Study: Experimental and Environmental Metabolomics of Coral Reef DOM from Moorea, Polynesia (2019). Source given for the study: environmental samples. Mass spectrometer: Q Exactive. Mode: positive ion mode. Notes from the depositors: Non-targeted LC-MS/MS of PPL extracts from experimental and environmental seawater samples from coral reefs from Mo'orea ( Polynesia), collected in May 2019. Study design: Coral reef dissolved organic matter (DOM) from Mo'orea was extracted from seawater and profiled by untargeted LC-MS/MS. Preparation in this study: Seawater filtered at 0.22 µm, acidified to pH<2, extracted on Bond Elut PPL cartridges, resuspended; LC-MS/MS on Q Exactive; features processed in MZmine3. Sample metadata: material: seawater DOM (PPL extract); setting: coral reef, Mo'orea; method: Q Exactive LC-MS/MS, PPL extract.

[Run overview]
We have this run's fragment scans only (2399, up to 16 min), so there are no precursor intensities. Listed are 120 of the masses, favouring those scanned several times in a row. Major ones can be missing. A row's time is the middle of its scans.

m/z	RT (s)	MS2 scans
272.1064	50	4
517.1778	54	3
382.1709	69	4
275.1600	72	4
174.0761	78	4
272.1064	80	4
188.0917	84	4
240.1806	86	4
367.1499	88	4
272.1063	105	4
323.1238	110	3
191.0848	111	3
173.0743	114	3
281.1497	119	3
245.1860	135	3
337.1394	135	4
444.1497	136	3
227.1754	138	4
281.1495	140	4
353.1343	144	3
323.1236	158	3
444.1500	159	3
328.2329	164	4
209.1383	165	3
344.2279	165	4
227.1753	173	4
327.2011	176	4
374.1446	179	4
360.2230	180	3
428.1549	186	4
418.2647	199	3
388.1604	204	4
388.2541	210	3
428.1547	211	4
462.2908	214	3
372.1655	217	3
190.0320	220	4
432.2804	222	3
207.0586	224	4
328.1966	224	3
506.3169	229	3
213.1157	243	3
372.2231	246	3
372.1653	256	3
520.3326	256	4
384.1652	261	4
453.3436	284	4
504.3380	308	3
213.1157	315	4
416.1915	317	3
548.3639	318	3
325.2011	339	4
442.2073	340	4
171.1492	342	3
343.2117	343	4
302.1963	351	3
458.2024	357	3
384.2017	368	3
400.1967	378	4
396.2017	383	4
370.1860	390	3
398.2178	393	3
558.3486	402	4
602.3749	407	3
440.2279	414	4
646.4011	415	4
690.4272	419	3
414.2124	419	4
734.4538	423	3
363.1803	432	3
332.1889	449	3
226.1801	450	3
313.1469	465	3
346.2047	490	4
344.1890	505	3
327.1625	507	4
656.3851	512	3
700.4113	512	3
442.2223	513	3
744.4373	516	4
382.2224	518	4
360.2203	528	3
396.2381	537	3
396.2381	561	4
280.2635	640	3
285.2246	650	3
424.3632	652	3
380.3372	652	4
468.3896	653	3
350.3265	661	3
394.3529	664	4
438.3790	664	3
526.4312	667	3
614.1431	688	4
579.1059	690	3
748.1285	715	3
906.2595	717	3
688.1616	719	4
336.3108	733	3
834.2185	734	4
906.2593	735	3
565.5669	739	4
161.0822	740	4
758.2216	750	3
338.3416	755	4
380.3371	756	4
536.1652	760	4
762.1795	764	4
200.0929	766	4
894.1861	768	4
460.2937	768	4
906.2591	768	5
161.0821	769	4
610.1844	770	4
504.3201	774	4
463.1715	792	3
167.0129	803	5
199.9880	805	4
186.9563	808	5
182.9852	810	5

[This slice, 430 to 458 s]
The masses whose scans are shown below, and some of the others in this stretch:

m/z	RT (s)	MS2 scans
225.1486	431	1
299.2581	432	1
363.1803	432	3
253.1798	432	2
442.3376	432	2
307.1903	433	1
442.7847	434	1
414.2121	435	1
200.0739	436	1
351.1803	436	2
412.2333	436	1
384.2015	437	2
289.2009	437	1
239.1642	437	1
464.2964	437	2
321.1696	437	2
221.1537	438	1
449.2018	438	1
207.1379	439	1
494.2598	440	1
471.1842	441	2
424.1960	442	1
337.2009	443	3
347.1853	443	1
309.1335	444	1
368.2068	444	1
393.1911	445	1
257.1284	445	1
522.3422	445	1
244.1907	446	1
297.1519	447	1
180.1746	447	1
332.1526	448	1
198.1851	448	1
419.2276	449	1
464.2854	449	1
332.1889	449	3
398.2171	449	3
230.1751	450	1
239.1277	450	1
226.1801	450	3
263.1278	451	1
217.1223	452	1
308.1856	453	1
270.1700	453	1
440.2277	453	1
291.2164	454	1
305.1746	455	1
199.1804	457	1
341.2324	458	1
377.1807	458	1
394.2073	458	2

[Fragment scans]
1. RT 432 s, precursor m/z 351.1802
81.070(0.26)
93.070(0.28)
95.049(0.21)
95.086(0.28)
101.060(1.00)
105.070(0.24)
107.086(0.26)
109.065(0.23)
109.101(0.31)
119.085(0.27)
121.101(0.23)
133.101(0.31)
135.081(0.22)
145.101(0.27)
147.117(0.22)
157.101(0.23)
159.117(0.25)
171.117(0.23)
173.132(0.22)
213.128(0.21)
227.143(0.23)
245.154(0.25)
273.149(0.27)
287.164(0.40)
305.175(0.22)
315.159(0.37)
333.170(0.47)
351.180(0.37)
Composition C19H27O6+; not identified further.
Assigned peaks:
- m/z 81.070 C6H9+
- m/z 93.070 C7H9+
- m/z 95.049 C6H7O+
- m/z 95.086 C7H11+
- m/z 101.060 C5H9O2+
- m/z 105.070 C8H9+
- m/z 107.086 C8H11+
- m/z 109.065 C7H9O+
- m/z 109.101 C8H13+
- m/z 119.085 C9H11+
- m/z 121.101 C9H13+
- m/z 133.101 C10H13+
- m/z 135.081 C9H11O+
- m/z 145.101 C11H13+
- m/z 147.117 C11H15+
- m/z 157.101 C12H13+
- m/z 159.117 C12H15+
- m/z 171.117 C13H15+
- m/z 173.132 C13H17+
- m/z 213.128 C15H17O+
- m/z 227.143 C16H19O+
- m/z 245.154 C16H21O2+
- m/z 273.149 C17H21O3+ (C2H6O3 lost)
- m/z 287.164 C18H23O3+ (CH2O2 + H2O lost)
- m/z 305.175 C18H25O4+ (CH2O2 lost)
- m/z 315.159 C19H23O4+ (2 H2O lost)
- m/z 333.170 C19H25O5+ (H2O lost)
- m/z 351.180 C19H27O6+ (precursor)

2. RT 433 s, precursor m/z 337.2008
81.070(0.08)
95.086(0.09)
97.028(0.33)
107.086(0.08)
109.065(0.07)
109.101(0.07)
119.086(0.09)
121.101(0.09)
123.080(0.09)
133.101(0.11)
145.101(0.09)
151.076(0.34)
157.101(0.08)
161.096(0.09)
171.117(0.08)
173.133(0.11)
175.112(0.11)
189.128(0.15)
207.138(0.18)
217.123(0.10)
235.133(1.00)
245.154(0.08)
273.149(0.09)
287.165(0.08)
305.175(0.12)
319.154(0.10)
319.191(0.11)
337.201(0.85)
Composition C19H29O5+; not identified further.
Assigned peaks:
- m/z 81.070 C6H9+
- m/z 95.086 C7H11+
- m/z 97.028 C5H5O2+
- m/z 107.086 C8H11+
- m/z 109.065 C7H9O+
- m/z 109.101 C8H13+
- m/z 119.086 C9H11+
- m/z 121.101 C9H13+
- m/z 123.080 C8H11O+
- m/z 133.101 C10H13+
- m/z 145.101 C11H13+
- m/z 151.076 C9H11O2+
- m/z 157.101 C12H13+
- m/z 161.096 C11H13O+
- m/z 171.117 C13H15+
- m/z 173.133 C13H17+
- m/z 175.112 C12H15O+
- m/z 189.128 C13H17O+
- m/z 207.138 C13H19O2+
- m/z 217.123 C14H17O2+
- m/z 235.133 C14H19O3+
- m/z 245.154 C16H21O2+ (C3H8O3 lost)
- m/z 273.149 C17H21O3+
- m/z 287.165 C18H23O3+
- m/z 305.175 C18H25O4+ (CH4O lost)
- m/z 319.191 C19H27O4+ (H2O lost)
- m/z 337.201 C19H29O5+ (precursor)

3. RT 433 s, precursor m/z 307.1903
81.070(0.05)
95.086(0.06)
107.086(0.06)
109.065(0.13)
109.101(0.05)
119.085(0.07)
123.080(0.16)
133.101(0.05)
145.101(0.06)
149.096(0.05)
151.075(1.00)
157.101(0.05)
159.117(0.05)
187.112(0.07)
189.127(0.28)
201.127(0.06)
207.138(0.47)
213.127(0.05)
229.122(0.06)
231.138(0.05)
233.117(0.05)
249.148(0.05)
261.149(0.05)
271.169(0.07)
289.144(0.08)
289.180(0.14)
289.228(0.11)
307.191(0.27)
Composition C18H27O4+; not identified further.
Assigned peaks:
- m/z 81.070 C6H9+
- m/z 95.086 C7H11+
- m/z 107.086 C8H11+
- m/z 109.065 C7H9O+
- m/z 109.101 C8H13+
- m/z 119.085 C9H11+
- m/z 123.080 C8H11O+
- m/z 133.101 C10H13+
- m/z 145.101 C11H13+
- m/z 149.096 C10H13O+
- m/z 151.075 C9H11O2+
- m/z 157.101 C12H13+
- m/z 159.117 C12H15+
- m/z 187.112 C13H15O+
- m/z 189.127 C13H17O+
- m/z 201.127 C14H17O+
- m/z 207.138 C13H19O2+
- m/z 213.127 C15H17O+
- m/z 229.122 C15H17O2+
- m/z 231.138 C15H19O2+ (C3H8O2 lost)
- m/z 233.117 C14H17O3+ (C4H10O lost)
- m/z 249.148 C15H21O3+ (C3H6O lost)
- m/z 261.149 C16H21O3+ (C2H6O lost)
- m/z 271.169 C18H23O2+ (2 H2O lost)
- m/z 289.180 C18H25O3+ (H2O lost)
- m/z 307.191 C18H27O4+ (precursor)

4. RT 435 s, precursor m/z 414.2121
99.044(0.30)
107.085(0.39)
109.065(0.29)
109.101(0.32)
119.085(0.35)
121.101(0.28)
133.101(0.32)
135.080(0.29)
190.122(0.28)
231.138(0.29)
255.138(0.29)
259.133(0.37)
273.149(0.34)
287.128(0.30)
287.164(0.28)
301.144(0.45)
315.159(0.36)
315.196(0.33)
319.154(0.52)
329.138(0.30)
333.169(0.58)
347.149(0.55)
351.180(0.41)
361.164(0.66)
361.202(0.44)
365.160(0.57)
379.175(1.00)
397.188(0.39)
Composition C20H32NO8+; not identified further.
Assigned peaks:
- m/z 99.044 C5H7O2+
- m/z 107.085 C8H11+
- m/z 109.065 C7H9O+
- m/z 109.101 C8H13+
- m/z 119.085 C9H11+
- m/z 121.101 C9H13+
- m/z 133.101 C10H13+
- m/z 135.080 C9H11O+
- m/z 190.122 C12H16NO+
- m/z 231.138 C15H19O2+
- m/z 255.138 C17H19O2+
- m/z 273.149 C17H21O3+
- m/z 287.128 C17H19O4+
- m/z 287.164 C18H23O3+
- m/z 301.144 C18H21O4+
- m/z 315.159 C19H23O4+
- m/z 319.154 C18H23O5+
- m/z 329.138 C19H21O5+
- m/z 333.169 C19H25O5+
- m/z 347.149 C19H23O6+
- m/z 351.180 C19H27O6+ (CH5NO2 lost)
- m/z 361.164 C20H25O6+ (2 H2O + NH3 lost)
- m/z 365.160 C19H25O7+
- m/z 379.175 C20H27O7+ (H2O + NH3 lost)

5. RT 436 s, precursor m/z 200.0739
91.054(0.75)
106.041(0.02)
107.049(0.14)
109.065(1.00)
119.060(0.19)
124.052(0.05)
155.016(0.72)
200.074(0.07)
Composition C9H14NO2S+; not identified further. Class: Benzene and substituted derivatives.
Assigned peaks:
- m/z 91.054 C7H7+
- m/z 107.049 C7H7O+ (C2H7NOS lost)
- m/z 109.065 C7H9O+ (C2H5NOS lost)
- m/z 155.016 C7H7O2S+ (C2H7N lost)
- m/z 200.074 C9H14NO2S+ (precursor)

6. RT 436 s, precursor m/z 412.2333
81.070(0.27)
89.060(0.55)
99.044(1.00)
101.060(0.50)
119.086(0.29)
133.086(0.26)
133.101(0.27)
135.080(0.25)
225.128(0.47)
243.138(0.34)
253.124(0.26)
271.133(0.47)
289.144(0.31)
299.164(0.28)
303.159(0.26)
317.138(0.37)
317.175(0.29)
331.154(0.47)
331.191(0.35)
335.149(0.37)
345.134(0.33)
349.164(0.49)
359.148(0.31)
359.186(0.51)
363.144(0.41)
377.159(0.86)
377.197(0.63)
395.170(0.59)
Ion C21H34NO7+, likely [M+NH4]+ of C21H30O7; structure open.
Assigned peaks:
- m/z 81.070 C6H9+
- m/z 89.060 C4H9O2+
- m/z 99.044 C5H7O2+
- m/z 101.060 C5H9O2+
- m/z 119.086 C9H11+
- m/z 133.086 C6H13O3+
- m/z 133.101 C10H13+
- m/z 135.080 C9H11O+
- m/z 225.128 C16H17O+
- m/z 299.164 C19H23O3+
- m/z 303.159 C18H23O4+
- m/z 317.138 C18H21O5+
- m/z 317.175 C19H25O4+
- m/z 331.154 C19H23O5+
- m/z 331.191 C20H27O4+
- m/z 335.149 C18H23O6+
- m/z 349.164 C19H25O6+
- m/z 359.186 C21H27O5+ (2 H2O + NH3 lost)

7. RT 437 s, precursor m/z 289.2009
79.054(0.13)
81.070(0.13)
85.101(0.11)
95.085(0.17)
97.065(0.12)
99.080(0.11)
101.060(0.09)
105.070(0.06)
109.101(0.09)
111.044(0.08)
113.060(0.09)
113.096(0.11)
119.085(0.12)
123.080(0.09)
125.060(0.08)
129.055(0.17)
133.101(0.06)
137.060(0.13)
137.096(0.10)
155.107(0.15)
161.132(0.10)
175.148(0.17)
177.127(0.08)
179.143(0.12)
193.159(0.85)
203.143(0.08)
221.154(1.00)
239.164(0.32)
Ion C15H29O5+, likely [M+H]+ of C15H28O5; structure open.
Assigned peaks:
- m/z 79.054 C6H7+
- m/z 81.070 C6H9+
- m/z 85.101 C6H13+
- m/z 95.085 C7H11+
- m/z 97.065 C6H9O+
- m/z 99.080 C6H11O+
- m/z 101.060 C5H9O2+
- m/z 105.070 C8H9+
- m/z 109.101 C8H13+
- m/z 111.044 C6H7O2+
- m/z 113.060 C6H9O2+
- m/z 113.096 C7H13O+
- m/z 119.085 C9H11+
- m/z 123.080 C8H11O+
- m/z 125.060 C7H9O2+
- m/z 129.055 C6H9O3+
- m/z 133.101 C10H13+
- m/z 137.060 C8H9O2+
- m/z 137.096 C9H13O+
- m/z 155.107 C9H15O2+
- m/z 161.132 C12H17+
- m/z 175.148 C13H19+
- m/z 177.127 C12H17O+
- m/z 179.143 C12H19O+
- m/z 193.159 C13H21O+
- m/z 203.143 C14H19O+
- m/z 221.154 C14H21O2+
- m/z 239.164 C14H23O3+

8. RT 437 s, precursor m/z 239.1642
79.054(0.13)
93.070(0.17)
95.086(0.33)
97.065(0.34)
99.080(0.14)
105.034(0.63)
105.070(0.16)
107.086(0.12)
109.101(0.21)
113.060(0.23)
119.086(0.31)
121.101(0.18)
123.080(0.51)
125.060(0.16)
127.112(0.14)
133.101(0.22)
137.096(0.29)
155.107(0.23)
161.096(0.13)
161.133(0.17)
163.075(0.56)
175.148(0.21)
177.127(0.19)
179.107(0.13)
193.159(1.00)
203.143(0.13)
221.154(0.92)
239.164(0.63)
Composition C14H23O3+; not identified further.
Assigned peaks:
- m/z 79.054 C6H7+
- m/z 93.070 C7H9+
- m/z 95.086 C7H11+
- m/z 97.065 C6H9O+
- m/z 99.080 C6H11O+
- m/z 105.034 C7H5O+
- m/z 105.070 C8H9+
- m/z 107.086 C8H11+
- m/z 109.101 C8H13+
- m/z 113.060 C6H9O2+
- m/z 119.086 C9H11+
- m/z 121.101 C9H13+
- m/z 123.080 C8H11O+
- m/z 125.060 C7H9O2+
- m/z 127.112 C8H15O+
- m/z 133.101 C10H13+
- m/z 137.096 C9H13O+
- m/z 155.107 C9H15O2+ (C5H8O lost)
- m/z 161.096 C11H13O+
- m/z 161.133 C12H17+ (C2H6O3 lost)
- m/z 175.148 C13H19+ (CH2O2 + H2O lost)
- m/z 177.127 C12H17O+ (C2H6O2 lost)
- m/z 179.107 C11H15O2+ (C3H8O lost)
- m/z 193.159 C13H21O+ (CH2O2 lost)
- m/z 203.143 C14H19O+ (2 H2O lost)
- m/z 221.154 C14H21O2+ (H2O lost)
- m/z 239.164 C14H23O3+ (precursor)

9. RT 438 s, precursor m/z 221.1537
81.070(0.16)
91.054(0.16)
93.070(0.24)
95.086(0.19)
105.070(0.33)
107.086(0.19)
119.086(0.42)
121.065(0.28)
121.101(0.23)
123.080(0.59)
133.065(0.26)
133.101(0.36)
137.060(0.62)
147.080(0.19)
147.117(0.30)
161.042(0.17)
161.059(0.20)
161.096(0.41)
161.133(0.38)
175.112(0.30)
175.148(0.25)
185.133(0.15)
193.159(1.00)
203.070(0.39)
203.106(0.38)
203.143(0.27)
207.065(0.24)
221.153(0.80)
Composition C14H21O2+; not identified further.
Assigned peaks:
- m/z 81.070 C6H9+
- m/z 91.054 C7H7+
- m/z 93.070 C7H9+
- m/z 95.086 C7H11+
- m/z 105.070 C8H9+
- m/z 107.086 C8H11+
- m/z 119.086 C9H11+
- m/z 121.065 C8H9O+
- m/z 121.101 C9H13+
- m/z 123.080 C8H11O+ (C6H10O lost)
- m/z 133.065 C9H9O+ (C5H12O lost)
- m/z 133.101 C10H13+ (C4H8O2 lost)
- m/z 137.060 C8H9O2+ (C6H12 lost)
- m/z 147.080 C10H11O+ (C4H10O lost)
- m/z 147.117 C11H15+ (C3H6O2 lost)
- m/z 161.096 C11H13O+ (C3H8O lost)
- m/z 161.133 C12H17+ (C2H4O2 lost)
- m/z 175.112 C12H15O+ (C2H6O lost)
- m/z 175.148 C13H19+ (CH2O2 lost)
- m/z 185.133 C14H17+ (2 H2O lost)
- m/z 193.159 C13H21O+ (CO lost)
- m/z 203.143 C14H19O+ (H2O lost)
- m/z 221.153 C14H21O2+ (precursor)

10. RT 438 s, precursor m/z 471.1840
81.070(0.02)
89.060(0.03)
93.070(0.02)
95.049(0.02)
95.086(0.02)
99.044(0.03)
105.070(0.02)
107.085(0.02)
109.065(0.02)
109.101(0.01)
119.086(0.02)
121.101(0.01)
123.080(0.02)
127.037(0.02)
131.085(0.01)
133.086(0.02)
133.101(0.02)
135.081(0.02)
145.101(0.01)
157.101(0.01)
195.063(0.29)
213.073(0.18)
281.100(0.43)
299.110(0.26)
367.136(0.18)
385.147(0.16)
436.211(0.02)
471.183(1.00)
[M+Na]+ of C20H32O11, probably CC(O)CC(=O)OC(C)CC(=O)OC(C)CC(=O)OC(C)CC(=O)OC(C)CC(=O)O. Class: Carboxylic acids and derivatives.
Assigned peaks:
- m/z 81.070 C6H9+
- m/z 89.060 C4H9O2+
- m/z 93.070 C7H9+
- m/z 95.049 C6H7O+
- m/z 95.086 C7H11+
- m/z 99.044 C5H7O2+
- m/z 107.085 C8H11+
- m/z 109.065 C7H9O+
- m/z 195.063 C8H12NaO4+
- m/z 213.073 C8H14NaO5+
- m/z 281.100 C12H18NaO6+
- m/z 299.110 C12H20NaO7+
- m/z 367.136 C16H24NaO8+
- m/z 385.147 C16H26NaO9+ (C4H6O2 lost)
- m/z 471.183 C20H32NaO11+ (precursor)
Ranked candidates for C20H32O11 [M+Na]+:
- CC(O)CC(=O)OC(C)CC(=O)OC(C)CC(=O)OC(C)CC(=O)OC(C)CC(=O)O: 0.76
- something else: 0.24

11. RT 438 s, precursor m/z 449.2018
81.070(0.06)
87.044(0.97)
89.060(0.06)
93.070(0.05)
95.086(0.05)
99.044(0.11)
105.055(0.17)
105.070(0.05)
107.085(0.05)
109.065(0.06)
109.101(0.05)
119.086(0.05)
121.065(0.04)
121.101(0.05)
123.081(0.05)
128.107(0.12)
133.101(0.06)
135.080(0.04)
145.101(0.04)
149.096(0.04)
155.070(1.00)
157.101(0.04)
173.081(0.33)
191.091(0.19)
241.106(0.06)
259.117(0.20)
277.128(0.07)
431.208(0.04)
Elutes with scan 10, and together they fit one molecule, C20H32O11, as [M+Na]+ there and [M+H]+ here. The ion is then C20H33O11+.
Assigned peaks:
- m/z 81.070 C6H9+
- m/z 87.044 C4H7O2+
- m/z 89.060 C4H9O2+
- m/z 93.070 C7H9+
- m/z 95.086 C7H11+
- m/z 99.044 C5H7O2+
- m/z 105.055 C4H9O3+
- m/z 105.070 C8H9+
- m/z 107.085 C8H11+
- m/z 109.065 C7H9O+
- m/z 109.101 C8H13+
- m/z 119.086 C9H11+
- m/z 121.065 C8H9O+
- m/z 121.101 C9H13+
- m/z 123.081 C8H11O+
- m/z 133.101 C10H13+
- m/z 135.080 C9H11O+
- m/z 145.101 C11H13+
- m/z 155.070 C8H11O3+
- m/z 173.081 C8H13O4+
- m/z 191.091 C8H15O5+
- m/z 259.117 C12H19O6+
- m/z 277.128 C12H21O7+

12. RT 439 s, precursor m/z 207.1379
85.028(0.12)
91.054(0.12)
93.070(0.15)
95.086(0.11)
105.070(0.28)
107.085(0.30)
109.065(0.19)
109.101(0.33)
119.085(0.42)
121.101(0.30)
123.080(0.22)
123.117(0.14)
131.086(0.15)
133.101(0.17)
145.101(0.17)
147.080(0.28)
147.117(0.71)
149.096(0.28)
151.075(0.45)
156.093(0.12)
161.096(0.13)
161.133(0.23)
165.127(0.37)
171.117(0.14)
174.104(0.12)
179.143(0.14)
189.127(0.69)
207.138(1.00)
Composition C13H19O2+; not identified further. May be an in-source fragment.
Assigned peaks:
- m/z 85.028 C4H5O2+
- m/z 91.054 C7H7+
- m/z 93.070 C7H9+
- m/z 95.086 C7H11+
- m/z 105.070 C8H9+
- m/z 107.085 C8H11+
- m/z 109.065 C7H9O+ (C6H10O lost)
- m/z 109.101 C8H13+ (C5H6O2 lost)
- m/z 119.085 C9H11+ (C4H8O2 lost)
- m/z 121.101 C9H13+ (C4H6O2 lost)
- m/z 123.080 C8H11O+ (C5H8O lost)
- m/z 123.117 C9H15+ (C4H4O2 lost)
- m/z 131.086 C10H11+ (C3H8O2 lost)
- m/z 133.101 C10H13+ (C3H6O2 lost)
- m/z 145.101 C11H13+ (C2H6O2 lost)
- m/z 147.080 C10H11O+ (C3H8O lost)
- m/z 147.117 C11H15+ (C2H4O2 lost)
- m/z 149.096 C10H13O+ (C3H6O lost)
- m/z 151.075 C9H11O2+ (C4H8 lost)
- m/z 156.093 C12H12+•
- m/z 161.096 C11H13O+ (C2H6O lost)
- m/z 161.133 C12H17+ (CH2O2 lost)
- m/z 165.127 C11H17O+ (C2H2O lost)
- m/z 171.117 C13H15+ (2 H2O lost)
- m/z 174.104 C12H14O+•
- m/z 179.143 C12H19O+ (CO lost)
- m/z 189.127 C13H17O+ (H2O lost)
- m/z 207.138 C13H19O2+ (precursor)

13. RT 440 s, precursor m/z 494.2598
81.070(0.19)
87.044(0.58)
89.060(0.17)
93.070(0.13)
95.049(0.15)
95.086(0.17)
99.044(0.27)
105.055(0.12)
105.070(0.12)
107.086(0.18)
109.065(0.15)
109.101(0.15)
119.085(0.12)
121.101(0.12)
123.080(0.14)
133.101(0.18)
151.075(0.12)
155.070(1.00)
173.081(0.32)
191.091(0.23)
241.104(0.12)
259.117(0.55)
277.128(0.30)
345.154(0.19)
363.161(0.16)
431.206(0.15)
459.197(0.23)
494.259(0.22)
Ion C22H40NO11+, likely [M+NH4]+ of C22H36O11; structure open. Class: Carboxylic acids and derivatives.
Assigned peaks:
- m/z 81.070 C6H9+
- m/z 87.044 C4H7O2+
- m/z 89.060 C4H9O2+
- m/z 93.070 C7H9+
- m/z 95.049 C6H7O+
- m/z 95.086 C7H11+
- m/z 99.044 C5H7O2+
- m/z 105.055 C4H9O3+
- m/z 105.070 C8H9+
- m/z 107.086 C8H11+
- m/z 109.065 C7H9O+
- m/z 109.101 C8H13+
- m/z 119.085 C9H11+
- m/z 121.101 C9H13+
- m/z 123.080 C8H11O+
- m/z 133.101 C10H13+
- m/z 151.075 C9H11O2+
- m/z 155.070 C8H11O3+
- m/z 173.081 C8H13O4+
- m/z 191.091 C8H15O5+
- m/z 259.117 C12H19O6+
- m/z 277.128 C12H21O7+
- m/z 345.154 C16H25O8+
- m/z 494.259 C22H40NO11+ (precursor)
Ranked candidates for C22H36O11 [M+NH4]+:
- CCOC(=O)CC(C)OC(=O)CC(C)OC(=O)CC(C)OC(=O)CC(C)OC(=O)CC(C)O (in silico): 0.13
- something else: 0.87

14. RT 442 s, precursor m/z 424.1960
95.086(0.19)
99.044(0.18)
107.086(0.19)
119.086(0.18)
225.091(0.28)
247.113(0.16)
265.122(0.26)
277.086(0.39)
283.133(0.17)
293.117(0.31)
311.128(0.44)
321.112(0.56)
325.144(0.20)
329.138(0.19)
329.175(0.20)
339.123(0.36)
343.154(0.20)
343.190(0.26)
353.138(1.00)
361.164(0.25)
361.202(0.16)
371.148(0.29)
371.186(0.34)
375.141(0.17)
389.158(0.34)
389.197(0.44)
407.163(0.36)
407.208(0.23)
Ion C21H30NO8+, likely [M+NH4]+ of C21H26O8; structure open.
Assigned peaks:
- m/z 95.086 C7H11+
- m/z 99.044 C5H7O2+
- m/z 107.086 C8H11+
- m/z 119.086 C9H11+
- m/z 225.091 C15H13O2+
- m/z 265.122 C18H17O2+
- m/z 277.086 C18H13O3+
- m/z 283.133 C18H19O3+
- m/z 293.117 C19H17O3+
- m/z 311.128 C19H19O4+
- m/z 321.112 C20H17O4+
- m/z 325.144 C20H21O4+
- m/z 329.138 C19H21O5+
- m/z 329.175 C20H25O4+ (CH5NO4 lost)
- m/z 339.123 C20H19O5+
- m/z 343.154 C20H23O5+
- m/z 353.138 C21H21O5+
- m/z 361.164 C20H25O6+ (CH5NO2 lost)
- m/z 371.148 C21H23O6+ (2 H2O + NH3 lost)

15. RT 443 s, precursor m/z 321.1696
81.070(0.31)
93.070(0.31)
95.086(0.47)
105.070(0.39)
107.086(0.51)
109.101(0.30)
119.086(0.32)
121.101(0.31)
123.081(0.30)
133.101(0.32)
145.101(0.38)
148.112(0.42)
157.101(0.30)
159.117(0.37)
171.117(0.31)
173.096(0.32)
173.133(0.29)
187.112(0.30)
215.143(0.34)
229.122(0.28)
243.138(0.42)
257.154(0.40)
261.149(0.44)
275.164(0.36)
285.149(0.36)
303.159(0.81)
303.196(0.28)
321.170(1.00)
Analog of Burrodin (C=C1C(=O)OC2CC(C)C3C(O)CC(=O)C3(C)CC12); mass difference +56.0262, +C3H4O. Likely C18H24O5, observed as [M+H]+. Treat the relationship as a lead only.
Assigned peaks:
- m/z 81.070 C6H9+
- m/z 93.070 C7H9+
- m/z 95.086 C7H11+
- m/z 105.070 C8H9+
- m/z 107.086 C8H11+
- m/z 109.101 C8H13+
- m/z 119.086 C9H11+
- m/z 121.101 C9H13+
- m/z 123.081 C8H11O+
- m/z 133.101 C10H13+
- m/z 145.101 C11H13+
- m/z 157.101 C12H13+
- m/z 159.117 C12H15+
- m/z 173.096 C12H13O+
- m/z 173.133 C13H17+
- m/z 187.112 C13H15O+
- m/z 215.143 C15H19O+
- m/z 229.122 C15H17O2+ (C3H8O3 lost)
- m/z 243.138 C16H19O2+ (C2H6O3 lost)
- m/z 257.154 C17H21O2+ (CH2O2 + H2O lost)
- m/z 261.149 C16H21O3+ (C2H4O2 lost)
- m/z 275.164 C17H23O3+ (CH2O2 lost)
- m/z 285.149 C18H21O3+ (2 H2O lost)
- m/z 303.159 C18H23O4+ (H2O lost)
- m/z 321.170 C18H25O5+ (precursor)

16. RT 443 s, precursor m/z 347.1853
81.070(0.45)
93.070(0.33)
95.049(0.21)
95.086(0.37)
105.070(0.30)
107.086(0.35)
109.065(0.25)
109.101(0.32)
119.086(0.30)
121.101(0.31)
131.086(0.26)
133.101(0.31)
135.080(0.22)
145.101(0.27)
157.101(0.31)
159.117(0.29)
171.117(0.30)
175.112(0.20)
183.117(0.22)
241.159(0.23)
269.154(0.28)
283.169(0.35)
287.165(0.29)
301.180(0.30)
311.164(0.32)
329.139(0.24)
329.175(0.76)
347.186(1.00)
Composition C20H27O5+; not identified further.
Assigned peaks:
- m/z 81.070 C6H9+
- m/z 93.070 C7H9+
- m/z 95.049 C6H7O+
- m/z 95.086 C7H11+
- m/z 105.070 C8H9+
- m/z 107.086 C8H11+
- m/z 109.065 C7H9O+
- m/z 109.101 C8H13+
- m/z 119.086 C9H11+
- m/z 121.101 C9H13+
- m/z 131.086 C10H11+
- m/z 133.101 C10H13+
- m/z 135.080 C9H11O+
- m/z 145.101 C11H13+
- m/z 157.101 C12H13+
- m/z 159.117 C12H15+
- m/z 171.117 C13H15+
- m/z 175.112 C12H15O+
- m/z 183.117 C14H15+
- m/z 241.159 C17H21O+
- m/z 269.154 C18H21O2+ (C2H6O3 lost)
- m/z 283.169 C19H23O2+ (CH2O2 + H2O lost)
- m/z 287.165 C18H23O3+ (C2H4O2 lost)
- m/z 301.180 C19H25O3+ (CH2O2 lost)
- m/z 311.164 C20H23O3+ (2 H2O lost)
- m/z 329.175 C20H25O4+ (H2O lost)
- m/z 347.186 C20H27O5+ (precursor)

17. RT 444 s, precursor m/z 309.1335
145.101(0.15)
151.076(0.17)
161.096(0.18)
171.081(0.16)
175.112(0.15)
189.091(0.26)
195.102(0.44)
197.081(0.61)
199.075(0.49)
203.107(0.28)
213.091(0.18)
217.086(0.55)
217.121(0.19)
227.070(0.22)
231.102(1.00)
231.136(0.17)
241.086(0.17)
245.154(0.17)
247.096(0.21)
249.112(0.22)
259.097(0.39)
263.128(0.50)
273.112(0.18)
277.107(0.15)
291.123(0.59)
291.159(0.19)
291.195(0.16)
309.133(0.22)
Ion C16H21O6+, likely [M+H]+ of C16H20O6; structure open. Class: Prenol lipids.
Assigned peaks:
- m/z 145.101 C11H13+
- m/z 151.076 C9H11O2+
- m/z 161.096 C11H13O+
- m/z 171.081 C12H11O+
- m/z 175.112 C12H15O+
- m/z 189.091 C12H13O2+
- m/z 195.102 C11H15O3+
- m/z 197.081 C10H13O4+
- m/z 199.075 C13H11O2+
- m/z 203.107 C13H15O2+
- m/z 213.091 C14H13O2+
- m/z 217.086 C13H13O3+ (C3H8O3 lost)
- m/z 227.070 C14H11O3+
- m/z 231.102 C14H15O3+ (C2H6O3 lost)
- m/z 241.086 C15H13O3+
- m/z 247.096 C14H15O4+ (C2H6O2 lost)
- m/z 249.112 C14H17O4+ (C2H4O2 lost)
- m/z 259.097 C15H15O4+
- m/z 263.128 C15H19O4+ (CH2O2 lost)
- m/z 273.112 C16H17O4+ (2 H2O lost)
- m/z 277.107 C15H17O5+ (CH4O lost)
- m/z 291.123 C16H19O5+ (H2O lost)
- m/z 309.133 C16H21O6+ (precursor)

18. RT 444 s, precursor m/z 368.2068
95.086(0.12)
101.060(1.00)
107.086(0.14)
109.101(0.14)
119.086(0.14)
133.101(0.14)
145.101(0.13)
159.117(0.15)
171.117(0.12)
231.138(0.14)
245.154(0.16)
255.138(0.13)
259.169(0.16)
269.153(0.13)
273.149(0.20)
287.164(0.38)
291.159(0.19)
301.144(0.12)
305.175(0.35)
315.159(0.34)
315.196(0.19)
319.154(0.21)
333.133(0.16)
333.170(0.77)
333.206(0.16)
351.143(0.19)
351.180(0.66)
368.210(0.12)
Ion C19H30NO6+, likely [M+NH4]+ of C19H26O6; structure open.
Assigned peaks:
- m/z 95.086 C7H11+
- m/z 101.060 C5H9O2+
- m/z 107.086 C8H11+
- m/z 109.101 C8H13+
- m/z 119.086 C9H11+
- m/z 133.101 C10H13+
- m/z 145.101 C11H13+
- m/z 159.117 C12H15+
- m/z 171.117 C13H15+
- m/z 231.138 C15H19O2+
- m/z 245.154 C16H21O2+
- m/z 255.138 C17H19O2+
- m/z 259.169 C17H23O2+
- m/z 269.153 C18H21O2+
- m/z 273.149 C17H21O3+
- m/z 287.164 C18H23O3+
- m/z 291.159 C17H23O4+ (C2H7NO2 lost)
- m/z 301.144 C18H21O4+
- m/z 305.175 C18H25O4+ (CH5NO2 lost)
- m/z 315.159 C19H23O4+ (2 H2O + NH3 lost)
- m/z 319.154 C18H23O5+
- m/z 333.170 C19H25O5+ (H2O + NH3 lost)
- m/z 351.180 C19H27O6+ (NH3 lost)
- m/z 368.210 C19H30NO6+ (precursor)

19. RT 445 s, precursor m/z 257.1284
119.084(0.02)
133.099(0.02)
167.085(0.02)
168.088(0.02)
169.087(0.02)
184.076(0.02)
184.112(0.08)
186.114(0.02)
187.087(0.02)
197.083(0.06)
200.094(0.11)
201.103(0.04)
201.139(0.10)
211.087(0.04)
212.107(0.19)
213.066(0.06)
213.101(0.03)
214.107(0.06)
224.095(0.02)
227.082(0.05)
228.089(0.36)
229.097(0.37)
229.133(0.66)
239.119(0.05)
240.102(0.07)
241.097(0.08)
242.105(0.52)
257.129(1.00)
Composition C15H17N2O2+; not identified further.
Assigned peaks:
- m/z 184.112 C13H14N+ (C2H3NO2 lost)
- m/z 200.094 C12H12N2O+•
- m/z 201.103 C12H13N2O+ (C3H4O lost)
- m/z 201.139 C13H17N2+ (C2O2 lost)
- m/z 211.087 C13H11N2O+ (C2H6O lost)
- m/z 212.107 C14H14NO+ (CH3NO lost)
- m/z 213.066 C12H9N2O2+ (C3H8 lost)
- m/z 227.082 C13H11N2O2+ (C2H6 lost)
- m/z 228.089 C13H12N2O2+•
- m/z 229.097 C13H13N2O2+ (C2H4 lost)
- m/z 229.133 C14H17N2O+ (CO lost)
- m/z 239.119 C15H15N2O+ (H2O lost)
- m/z 240.102 C15H14NO2+ (NH3 lost)
- m/z 241.097 C14H13N2O2+ (CH4 lost)
- m/z 242.105 C14H14N2O2+•
- m/z 257.129 C15H17N2O2+ (precursor)

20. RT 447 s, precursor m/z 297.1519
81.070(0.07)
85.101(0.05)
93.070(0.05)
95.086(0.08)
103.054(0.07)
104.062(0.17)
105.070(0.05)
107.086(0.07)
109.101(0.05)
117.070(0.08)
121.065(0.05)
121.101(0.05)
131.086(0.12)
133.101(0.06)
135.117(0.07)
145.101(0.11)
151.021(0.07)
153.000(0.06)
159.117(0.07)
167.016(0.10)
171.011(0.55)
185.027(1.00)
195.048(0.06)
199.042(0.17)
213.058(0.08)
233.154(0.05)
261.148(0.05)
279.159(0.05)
Composition C16H25O3S+; not identified further.
Assigned peaks:
- m/z 81.070 C6H9+
- m/z 85.101 C6H13+
- m/z 93.070 C7H9+
- m/z 95.086 C7H11+
- m/z 103.054 C8H7+
- m/z 104.062 C8H8+•
- m/z 105.070 C8H9+
- m/z 107.086 C8H11+
- m/z 109.101 C8H13+
- m/z 117.070 C9H9+
- m/z 121.065 C8H9O+
- m/z 121.101 C9H13+
- m/z 131.086 C10H11+
- m/z 133.101 C10H13+
- m/z 135.117 C10H15+
- m/z 145.101 C11H13+
- m/z 151.021 C8H7OS+
- m/z 153.000 C7H5O2S+
- m/z 159.117 C12H15+
- m/z 167.016 C8H7O2S+
- m/z 171.011 C7H7O3S+
- m/z 185.027 C8H9O3S+
- m/z 195.048 C10H11O2S+
- m/z 199.042 C9H11O3S+ (C7H14 lost)
- m/z 213.058 C10H13O3S+ (C6H12 lost)
- m/z 233.154 C15H21O2+ (CH4OS lost)
- m/z 261.148 C16H21O3+

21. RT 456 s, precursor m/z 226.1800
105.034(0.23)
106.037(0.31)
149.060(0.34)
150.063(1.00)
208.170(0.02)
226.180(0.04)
Composition C13H24NO2+; not identified further. A better scan would help confirm this. Much of the strong signal is not assigned to this ion.

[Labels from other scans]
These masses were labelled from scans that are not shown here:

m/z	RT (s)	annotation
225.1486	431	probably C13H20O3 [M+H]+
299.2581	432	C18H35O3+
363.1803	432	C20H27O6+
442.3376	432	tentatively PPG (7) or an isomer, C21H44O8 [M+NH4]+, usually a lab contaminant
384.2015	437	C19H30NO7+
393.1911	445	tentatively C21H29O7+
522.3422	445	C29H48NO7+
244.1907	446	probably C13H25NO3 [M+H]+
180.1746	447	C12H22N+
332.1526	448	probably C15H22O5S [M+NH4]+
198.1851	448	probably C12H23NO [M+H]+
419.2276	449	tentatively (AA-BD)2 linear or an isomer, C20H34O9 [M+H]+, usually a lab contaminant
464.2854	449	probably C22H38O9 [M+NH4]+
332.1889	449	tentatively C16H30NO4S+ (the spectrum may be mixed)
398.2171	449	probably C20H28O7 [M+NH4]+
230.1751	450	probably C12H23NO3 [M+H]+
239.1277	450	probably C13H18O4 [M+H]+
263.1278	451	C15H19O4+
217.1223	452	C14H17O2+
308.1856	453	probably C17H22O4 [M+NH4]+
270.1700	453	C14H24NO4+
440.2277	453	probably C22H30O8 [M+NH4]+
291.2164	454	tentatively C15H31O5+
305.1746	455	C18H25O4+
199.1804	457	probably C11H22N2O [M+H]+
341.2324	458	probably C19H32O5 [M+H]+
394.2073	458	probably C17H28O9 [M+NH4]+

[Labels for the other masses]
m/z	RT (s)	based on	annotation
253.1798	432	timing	probably [M+H-2H2O]+ of the molecule that gives 289.2009 (C15H28O5)
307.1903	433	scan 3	C18H27O4+
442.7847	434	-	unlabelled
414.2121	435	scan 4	C20H32NO8+
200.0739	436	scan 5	C9H14NO2S+
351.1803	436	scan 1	C19H27O6+
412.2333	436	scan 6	probably C21H30O7 [M+NH4]+
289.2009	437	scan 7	probably C15H28O5 [M+H]+
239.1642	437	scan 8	C14H23O3+
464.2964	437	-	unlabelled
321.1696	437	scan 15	probably C18H24O5 [M+H]+
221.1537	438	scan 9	C14H21O2+
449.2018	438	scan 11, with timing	probably [M+H]+ of the molecule that gives 471.1842 (C20H32O11)
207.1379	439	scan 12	C13H19O2+
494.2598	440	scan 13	probably C22H36O11 [M+NH4]+
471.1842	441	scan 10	likely CC(O)CC(=O)OC(C)CC(=O)OC(C)CC(=O)OC(C)CC(=O)OC(C)CC(=O)O, C20H32O11 [M+Na]+
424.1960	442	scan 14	probably C21H26O8 [M+NH4]+
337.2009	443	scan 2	C19H29O5+
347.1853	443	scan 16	C20H27O5+
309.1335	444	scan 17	probably C16H20O6 [M+H]+
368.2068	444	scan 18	probably C19H26O6 [M+NH4]+
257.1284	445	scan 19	C15H17N2O2+
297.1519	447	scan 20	C16H25O3S+
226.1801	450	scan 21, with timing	probably [M+H-H2O]+ of the molecule that gives 244.1907 (C13H25NO3)
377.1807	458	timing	probably [M+H]+ of the molecule that gives 394.2073 (C17H28O9)

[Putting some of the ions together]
- At 437 s, 2 masses probably come from one molecule, C15H28O5: 289.2009 [M+H]+ and 253.1798 [M+H-2H2O]+.
- At 441 s, 2 masses probably come from one molecule, likely CC(O)CC(=O)OC(C)CC(=O)OC(C)CC(=O)OC(C)CC(=O)OC(C)CC(=O)O (C20H32O11): 471.1842 [M+Na]+ and 449.2018 [M+H]+.
- At 446 s, 2 masses probably come from one molecule, C13H25NO3: 244.1907 [M+H]+ and 226.1801 [M+H-H2O]+.
- At 458 s, 2 masses probably come from one molecule, C17H28O9: 394.2073 [M+NH4]+ and 377.1807 [M+H]+.